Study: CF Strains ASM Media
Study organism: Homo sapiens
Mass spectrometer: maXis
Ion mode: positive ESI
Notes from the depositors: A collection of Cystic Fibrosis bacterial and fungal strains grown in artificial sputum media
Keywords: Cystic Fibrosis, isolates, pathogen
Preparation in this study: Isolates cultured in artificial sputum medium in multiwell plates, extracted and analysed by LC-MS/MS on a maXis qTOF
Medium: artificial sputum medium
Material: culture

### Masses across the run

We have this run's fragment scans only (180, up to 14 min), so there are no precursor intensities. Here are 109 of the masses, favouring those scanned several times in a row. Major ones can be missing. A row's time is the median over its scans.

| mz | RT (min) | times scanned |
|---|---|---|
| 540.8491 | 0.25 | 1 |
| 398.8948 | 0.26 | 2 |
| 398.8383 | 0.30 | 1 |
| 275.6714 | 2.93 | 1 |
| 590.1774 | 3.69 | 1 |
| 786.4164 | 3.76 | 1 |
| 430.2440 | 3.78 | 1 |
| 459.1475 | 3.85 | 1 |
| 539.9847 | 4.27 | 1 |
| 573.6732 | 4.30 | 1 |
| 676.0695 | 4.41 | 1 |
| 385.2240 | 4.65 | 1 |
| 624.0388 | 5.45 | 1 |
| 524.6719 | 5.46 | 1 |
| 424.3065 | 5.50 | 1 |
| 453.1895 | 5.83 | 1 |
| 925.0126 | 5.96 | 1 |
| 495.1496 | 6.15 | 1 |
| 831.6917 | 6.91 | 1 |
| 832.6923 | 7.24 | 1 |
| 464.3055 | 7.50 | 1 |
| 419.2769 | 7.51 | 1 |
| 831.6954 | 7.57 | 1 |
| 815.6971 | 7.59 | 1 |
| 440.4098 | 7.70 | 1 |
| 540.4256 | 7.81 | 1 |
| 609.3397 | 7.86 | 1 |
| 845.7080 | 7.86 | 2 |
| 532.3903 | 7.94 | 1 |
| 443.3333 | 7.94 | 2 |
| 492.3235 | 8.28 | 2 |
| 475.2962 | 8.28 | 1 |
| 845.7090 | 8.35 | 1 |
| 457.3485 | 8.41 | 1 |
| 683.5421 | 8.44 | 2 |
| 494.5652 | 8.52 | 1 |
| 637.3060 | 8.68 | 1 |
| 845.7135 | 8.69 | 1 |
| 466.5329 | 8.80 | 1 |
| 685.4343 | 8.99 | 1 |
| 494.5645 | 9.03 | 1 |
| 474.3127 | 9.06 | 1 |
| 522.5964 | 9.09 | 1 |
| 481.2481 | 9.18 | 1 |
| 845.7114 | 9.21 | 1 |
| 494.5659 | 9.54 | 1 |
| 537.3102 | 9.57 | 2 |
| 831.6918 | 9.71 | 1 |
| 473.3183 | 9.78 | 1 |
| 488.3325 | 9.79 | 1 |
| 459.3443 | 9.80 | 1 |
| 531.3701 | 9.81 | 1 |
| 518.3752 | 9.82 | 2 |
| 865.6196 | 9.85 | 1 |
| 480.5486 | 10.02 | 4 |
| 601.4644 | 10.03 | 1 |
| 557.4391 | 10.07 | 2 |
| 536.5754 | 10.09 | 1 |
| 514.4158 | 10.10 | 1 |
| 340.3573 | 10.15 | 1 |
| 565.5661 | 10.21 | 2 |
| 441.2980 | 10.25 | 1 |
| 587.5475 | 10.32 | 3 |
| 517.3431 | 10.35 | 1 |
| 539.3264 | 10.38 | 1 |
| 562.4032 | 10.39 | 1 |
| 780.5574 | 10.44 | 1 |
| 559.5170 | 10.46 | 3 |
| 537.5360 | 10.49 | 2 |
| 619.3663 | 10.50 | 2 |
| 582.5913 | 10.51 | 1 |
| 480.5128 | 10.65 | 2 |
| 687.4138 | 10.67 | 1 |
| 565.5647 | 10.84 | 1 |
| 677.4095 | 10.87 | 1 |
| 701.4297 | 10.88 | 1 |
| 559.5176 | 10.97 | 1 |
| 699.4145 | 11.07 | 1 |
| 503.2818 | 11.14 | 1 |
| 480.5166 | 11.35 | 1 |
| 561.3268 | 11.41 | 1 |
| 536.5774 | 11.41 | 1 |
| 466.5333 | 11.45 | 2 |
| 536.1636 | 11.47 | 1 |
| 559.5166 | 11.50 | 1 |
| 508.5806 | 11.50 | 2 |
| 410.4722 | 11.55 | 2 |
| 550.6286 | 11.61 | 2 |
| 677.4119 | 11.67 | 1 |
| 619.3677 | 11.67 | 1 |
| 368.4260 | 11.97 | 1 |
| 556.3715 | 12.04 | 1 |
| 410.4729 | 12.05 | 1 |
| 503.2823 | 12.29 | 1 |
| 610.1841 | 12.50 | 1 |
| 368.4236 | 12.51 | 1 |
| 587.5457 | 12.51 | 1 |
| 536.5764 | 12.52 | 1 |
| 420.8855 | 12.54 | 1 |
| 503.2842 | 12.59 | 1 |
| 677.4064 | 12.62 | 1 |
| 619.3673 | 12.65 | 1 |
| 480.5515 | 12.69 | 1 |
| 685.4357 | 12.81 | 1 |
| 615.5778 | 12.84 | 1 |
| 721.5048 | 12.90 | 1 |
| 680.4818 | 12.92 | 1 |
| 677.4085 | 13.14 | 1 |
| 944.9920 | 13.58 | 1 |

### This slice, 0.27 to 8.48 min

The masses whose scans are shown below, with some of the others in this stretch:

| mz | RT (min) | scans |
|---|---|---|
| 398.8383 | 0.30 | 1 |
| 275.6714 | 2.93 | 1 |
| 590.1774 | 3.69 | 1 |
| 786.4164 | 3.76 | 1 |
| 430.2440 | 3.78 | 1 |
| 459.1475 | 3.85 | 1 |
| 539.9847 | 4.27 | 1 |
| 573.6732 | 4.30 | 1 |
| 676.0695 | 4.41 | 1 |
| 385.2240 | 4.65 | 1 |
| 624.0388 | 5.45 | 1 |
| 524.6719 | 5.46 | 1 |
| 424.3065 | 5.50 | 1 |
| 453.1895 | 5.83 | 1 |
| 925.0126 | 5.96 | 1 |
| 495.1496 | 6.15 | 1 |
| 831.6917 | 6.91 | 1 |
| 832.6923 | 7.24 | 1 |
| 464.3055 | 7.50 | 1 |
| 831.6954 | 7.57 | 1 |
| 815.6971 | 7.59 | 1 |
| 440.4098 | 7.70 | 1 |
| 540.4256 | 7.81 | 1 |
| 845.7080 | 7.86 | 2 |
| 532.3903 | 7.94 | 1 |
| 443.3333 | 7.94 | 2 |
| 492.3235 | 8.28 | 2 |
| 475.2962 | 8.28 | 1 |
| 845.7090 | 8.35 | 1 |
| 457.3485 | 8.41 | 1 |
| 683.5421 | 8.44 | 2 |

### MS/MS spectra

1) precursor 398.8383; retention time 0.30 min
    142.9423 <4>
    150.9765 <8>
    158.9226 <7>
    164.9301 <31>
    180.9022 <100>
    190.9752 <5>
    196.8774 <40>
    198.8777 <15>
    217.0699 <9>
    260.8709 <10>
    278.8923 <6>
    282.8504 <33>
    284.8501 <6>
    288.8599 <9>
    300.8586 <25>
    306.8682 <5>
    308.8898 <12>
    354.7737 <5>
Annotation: Reads as inorganic or metal-containing ion.

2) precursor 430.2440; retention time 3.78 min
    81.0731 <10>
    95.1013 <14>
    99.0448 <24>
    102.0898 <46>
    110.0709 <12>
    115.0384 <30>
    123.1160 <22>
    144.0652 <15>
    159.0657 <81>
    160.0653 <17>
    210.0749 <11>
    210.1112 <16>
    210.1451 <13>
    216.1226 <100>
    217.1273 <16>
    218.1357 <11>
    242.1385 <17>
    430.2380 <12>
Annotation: Ion formula probably C21H36NO8+.
Annotated peaks: 242.1385 = C12H20NO4+; 216.1226 = C10H18NO4+; 210.1112 = C11H16NO3+; 210.0749 = C10H12NO4+; 159.0657 = C7H11O4+; 144.0652 = C6H10NO3+; 123.1160 = C9H15+; 115.0384 = C5H7O3+; 99.0448 = C5H7O2+

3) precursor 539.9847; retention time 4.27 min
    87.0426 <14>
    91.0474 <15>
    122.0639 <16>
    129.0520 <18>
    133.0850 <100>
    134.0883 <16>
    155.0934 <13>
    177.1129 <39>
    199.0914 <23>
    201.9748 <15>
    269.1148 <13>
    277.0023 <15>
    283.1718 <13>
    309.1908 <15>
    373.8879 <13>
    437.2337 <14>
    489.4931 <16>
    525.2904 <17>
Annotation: Ion formula probably C18H16BrClN7O4S+.

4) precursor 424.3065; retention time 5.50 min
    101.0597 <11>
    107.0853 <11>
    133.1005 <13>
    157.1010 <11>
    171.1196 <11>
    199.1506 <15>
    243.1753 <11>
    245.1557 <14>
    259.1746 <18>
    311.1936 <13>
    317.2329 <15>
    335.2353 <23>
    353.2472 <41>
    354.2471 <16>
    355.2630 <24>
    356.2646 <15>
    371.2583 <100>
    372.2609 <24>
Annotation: C24H42NO5+; most likely C24H38O5 as [M+NH4]+. No structure assigned.
Annotated peaks: 371.2583 = C24H35O3+; 353.2472 = C24H33O2+; 335.2353 = C24H31O+; 317.2329 = C17H33O5+; 157.1010 = C12H13+; 133.1005 = C10H13+; 107.0853 = C8H11+; 101.0597 = C5H9O2+
Chance of each structure for C24H38O5 [M+NH4]+: 3-alpha-7-beta-12-keto, CC(CCC(=O)O)C1CCC2C3C(O)CC4CC(O)CCC4(C)C3CC(=O)C12C, p=9%; 7-Ketodeoxycholic acid, CC(CCC(=O)O)C1CCC2C3C(=O)CC4CC(O)CCC4(C)C3CC(O)C12C, p=7%; 3beta,7alpha,12alpha-Trihydroxychol-5-en-24-oic Acid, CC(CCC(=O)O)C1CCC2C3C(O)C=C4CC(O)CCC4(C)C3CC(O)C12C, p=5%; 3-Dehydrocholic acid, CC(CCC(=O)O)C1CCC2C3C(O)CC4CC(=O)CCC4(C)C3CC(O)C12C, p=4%; not listed, p=75%

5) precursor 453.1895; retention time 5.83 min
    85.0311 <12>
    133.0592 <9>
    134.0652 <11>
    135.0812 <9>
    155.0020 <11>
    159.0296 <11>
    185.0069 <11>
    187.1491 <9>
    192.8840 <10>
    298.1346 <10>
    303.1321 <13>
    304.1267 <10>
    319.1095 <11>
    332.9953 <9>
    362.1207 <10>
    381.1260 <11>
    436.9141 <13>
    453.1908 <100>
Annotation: Ion formula probably C24H30NaO7+. A better scan would help confirm this.

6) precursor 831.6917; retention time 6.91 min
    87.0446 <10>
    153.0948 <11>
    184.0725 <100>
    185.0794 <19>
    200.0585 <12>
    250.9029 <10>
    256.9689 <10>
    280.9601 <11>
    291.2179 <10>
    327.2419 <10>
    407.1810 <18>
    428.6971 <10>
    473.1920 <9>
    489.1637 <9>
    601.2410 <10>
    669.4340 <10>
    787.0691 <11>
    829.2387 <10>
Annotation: Tentatively the lipid SM 42:1;O3 (C47H95N2O7P, [M+H]+). A better scan would help confirm this.
Annotated peaks: 185.0794 = C9H13O4+; 184.0725 = C5H15NO4P+; 87.0446 = C4H7O2+

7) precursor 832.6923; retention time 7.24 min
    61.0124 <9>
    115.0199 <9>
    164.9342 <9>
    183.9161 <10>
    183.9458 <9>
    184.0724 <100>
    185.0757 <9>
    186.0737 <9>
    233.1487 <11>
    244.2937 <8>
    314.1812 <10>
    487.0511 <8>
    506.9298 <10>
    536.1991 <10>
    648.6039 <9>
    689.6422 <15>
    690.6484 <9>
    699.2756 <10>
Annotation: Ion formula probably C47H96N2O7P+. What was isolated is the M+1 isotope of that ion.

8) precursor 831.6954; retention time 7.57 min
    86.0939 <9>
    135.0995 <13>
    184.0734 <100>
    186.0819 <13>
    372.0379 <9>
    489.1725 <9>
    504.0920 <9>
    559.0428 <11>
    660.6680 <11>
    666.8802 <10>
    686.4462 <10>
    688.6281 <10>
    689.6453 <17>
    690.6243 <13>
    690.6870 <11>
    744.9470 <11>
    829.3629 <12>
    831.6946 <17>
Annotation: Ion formula probably C47H96N2O7P+.
Annotated peaks: 831.6946 = precursor; 660.6680 = C44H86NO2+; 184.0734 = C5H15NO4P+

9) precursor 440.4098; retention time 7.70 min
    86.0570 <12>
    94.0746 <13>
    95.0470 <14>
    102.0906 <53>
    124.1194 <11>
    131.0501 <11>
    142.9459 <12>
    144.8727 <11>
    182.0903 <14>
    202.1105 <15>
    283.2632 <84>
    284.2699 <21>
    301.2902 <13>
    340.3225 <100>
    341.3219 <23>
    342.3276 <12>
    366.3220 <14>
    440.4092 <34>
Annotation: Ion formula probably C27H54NO3+.
Annotated peaks: 440.4092 = precursor; 341.3219 = C25H41+; 340.3225 = C21H42NO2+; 283.2632 = C18H35O2+; 102.0906 = C5H12NO+

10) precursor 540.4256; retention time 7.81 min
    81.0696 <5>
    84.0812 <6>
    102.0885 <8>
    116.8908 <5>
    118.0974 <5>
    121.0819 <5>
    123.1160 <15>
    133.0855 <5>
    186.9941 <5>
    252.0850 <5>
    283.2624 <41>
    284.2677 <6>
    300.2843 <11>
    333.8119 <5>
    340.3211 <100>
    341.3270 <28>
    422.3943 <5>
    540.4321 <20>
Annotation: Ion formula probably C31H58NO6+.
Annotated peaks: 540.4321 = precursor; 340.3211 = C21H42NO2+; 283.2624 = C18H35O2+; 123.1160 = C9H15+; 84.0812 = C5H10N+; 81.0696 = C6H9+

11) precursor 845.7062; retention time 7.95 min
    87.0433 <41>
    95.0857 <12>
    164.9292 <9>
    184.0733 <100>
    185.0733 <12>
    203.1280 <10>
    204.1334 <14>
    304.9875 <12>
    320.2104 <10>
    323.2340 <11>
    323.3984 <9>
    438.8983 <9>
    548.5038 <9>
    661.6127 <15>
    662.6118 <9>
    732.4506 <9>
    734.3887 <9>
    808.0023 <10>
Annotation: Probably PC O-40:2, C48H94NO7P, as [M+NH4]+. A better scan would help confirm this.
Annotated peaks: 662.6118 = C42H80NO4+; 548.5038 = C35H66NO3+; 203.1280 = C10H19O4+; 184.0733 = C5H15NO4P+; 95.0857 = C7H11+; 87.0433 = C4H7O2+

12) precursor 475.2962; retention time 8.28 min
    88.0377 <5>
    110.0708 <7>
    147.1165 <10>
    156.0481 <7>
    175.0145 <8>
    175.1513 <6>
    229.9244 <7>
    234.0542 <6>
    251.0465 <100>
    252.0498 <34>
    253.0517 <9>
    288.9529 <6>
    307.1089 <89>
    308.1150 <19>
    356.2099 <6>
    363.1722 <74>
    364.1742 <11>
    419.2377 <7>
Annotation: [M+H]+ of C28H43O4P; best candidate, uncertain: bis(2,4-ditert-butylphenyl) hydrogen phosphate, CC(C)(C)c1ccc(OP(=O)(O)Oc2ccc(C(C)(C)C)cc2C(C)(C)C)c(C(C)(C)C)c1. Likely class: Organic phosphoric acids and derivatives.
Annotated peaks: 419.2377 = C24H36O4P+; 363.1722 = C20H28O4P+; 307.1089 = C16H20O4P+; 251.0465 = C12H12O4P+; 175.0145 = C6H8O4P+; 147.1165 = C11H15+
Chance of each structure for C28H43O4P [M+H]+: bis(2,4-ditert-butylphenyl) hydrogen phosphate, CC(C)(C)c1ccc(OP(=O)(O)Oc2ccc(C(C)(C)C)cc2C(C)(C)C)c(C(C)(C)C)c1, p=67%; not listed, p=33%

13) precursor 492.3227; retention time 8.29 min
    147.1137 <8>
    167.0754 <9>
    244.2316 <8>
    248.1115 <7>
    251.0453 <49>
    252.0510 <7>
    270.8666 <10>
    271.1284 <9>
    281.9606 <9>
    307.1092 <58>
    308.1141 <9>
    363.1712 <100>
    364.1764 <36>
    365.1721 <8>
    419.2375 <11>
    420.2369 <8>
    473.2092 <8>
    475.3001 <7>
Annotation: Elutes with scan 12, and together they fit one molecule, C28H43O4P, as [M+H]+ there and [M+NH4]+ here. From this scan alone: Ion formula probably C30H42N3O3+. A better scan would help confirm this.
Annotated peaks: 363.1712 = C22H23N2O3+; 307.1092 = C18H15N2O3+; 147.1137 = C6H15N2O2+

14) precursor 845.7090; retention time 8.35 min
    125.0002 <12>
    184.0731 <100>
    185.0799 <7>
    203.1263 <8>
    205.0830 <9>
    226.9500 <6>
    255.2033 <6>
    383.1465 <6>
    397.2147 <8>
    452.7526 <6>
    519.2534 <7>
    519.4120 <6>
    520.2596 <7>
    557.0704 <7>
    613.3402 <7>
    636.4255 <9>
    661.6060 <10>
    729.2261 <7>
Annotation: Ion formula probably C48H98N2O7P+.
Annotated peaks: 203.1263 = C10H19O4+; 185.0799 = C9H13O4+; 184.0731 = C5H15NO4P+; 125.0002 = C2H6O4P+

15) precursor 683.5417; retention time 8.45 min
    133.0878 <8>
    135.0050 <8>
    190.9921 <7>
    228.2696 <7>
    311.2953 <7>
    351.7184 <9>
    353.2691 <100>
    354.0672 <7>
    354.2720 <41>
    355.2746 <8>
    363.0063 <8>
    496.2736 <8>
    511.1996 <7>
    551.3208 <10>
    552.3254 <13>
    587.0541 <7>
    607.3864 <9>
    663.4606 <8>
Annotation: The ion is C38H76NaO8+. A better scan would help confirm this.
Annotated peaks: 311.2953 = C20H39O2+

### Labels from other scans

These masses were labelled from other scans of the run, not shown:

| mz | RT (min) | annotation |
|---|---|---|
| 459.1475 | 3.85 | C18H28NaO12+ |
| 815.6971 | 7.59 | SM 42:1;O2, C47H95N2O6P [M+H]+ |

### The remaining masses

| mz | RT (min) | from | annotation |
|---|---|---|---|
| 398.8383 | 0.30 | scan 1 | probably an inorganic or metal-containing ion |
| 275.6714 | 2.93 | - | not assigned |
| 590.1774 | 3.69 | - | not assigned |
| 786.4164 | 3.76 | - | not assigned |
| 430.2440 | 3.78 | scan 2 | tentatively C21H36NO8+ |
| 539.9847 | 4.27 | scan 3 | tentatively C18H16BrClN7O4S+ |
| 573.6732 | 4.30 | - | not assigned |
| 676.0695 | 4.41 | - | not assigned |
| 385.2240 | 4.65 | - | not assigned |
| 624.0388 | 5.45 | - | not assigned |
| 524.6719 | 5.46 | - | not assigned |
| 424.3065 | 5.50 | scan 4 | probably C24H38O5 [M+NH4]+ |
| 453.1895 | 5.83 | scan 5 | tentatively C24H30NaO7+ |
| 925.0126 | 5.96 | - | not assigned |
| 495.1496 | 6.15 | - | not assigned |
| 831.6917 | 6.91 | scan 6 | tentatively SM 42:1;O3, C47H95N2O7P [M+H]+ |
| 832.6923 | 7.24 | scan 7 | perhaps an isotope peak of C47H96N2O7P+ |
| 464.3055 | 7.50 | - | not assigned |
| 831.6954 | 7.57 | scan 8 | tentatively C47H96N2O7P+ |
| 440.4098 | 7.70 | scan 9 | tentatively C27H54NO3+ |
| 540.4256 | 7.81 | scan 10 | tentatively C31H58NO6+ |
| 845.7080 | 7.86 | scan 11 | likely PC O-40:2, C48H94NO7P [M+NH4]+ |
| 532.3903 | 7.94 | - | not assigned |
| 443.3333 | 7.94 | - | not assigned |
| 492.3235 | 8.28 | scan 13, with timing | tentatively C30H42N3O3+, though it may just be [M+NH4]+ of the molecule that gives 475.2962 (C28H43O4P), usually a lab contaminant |
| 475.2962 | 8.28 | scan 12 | tentatively bis(2,4-ditert-butylphenyl) hydrogen phosphate, C28H43O4P [M+H]+, usually a lab contaminant |
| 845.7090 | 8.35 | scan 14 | tentatively C48H98N2O7P+ |
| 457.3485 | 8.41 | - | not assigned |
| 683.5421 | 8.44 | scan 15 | probably C38H76NaO8+ |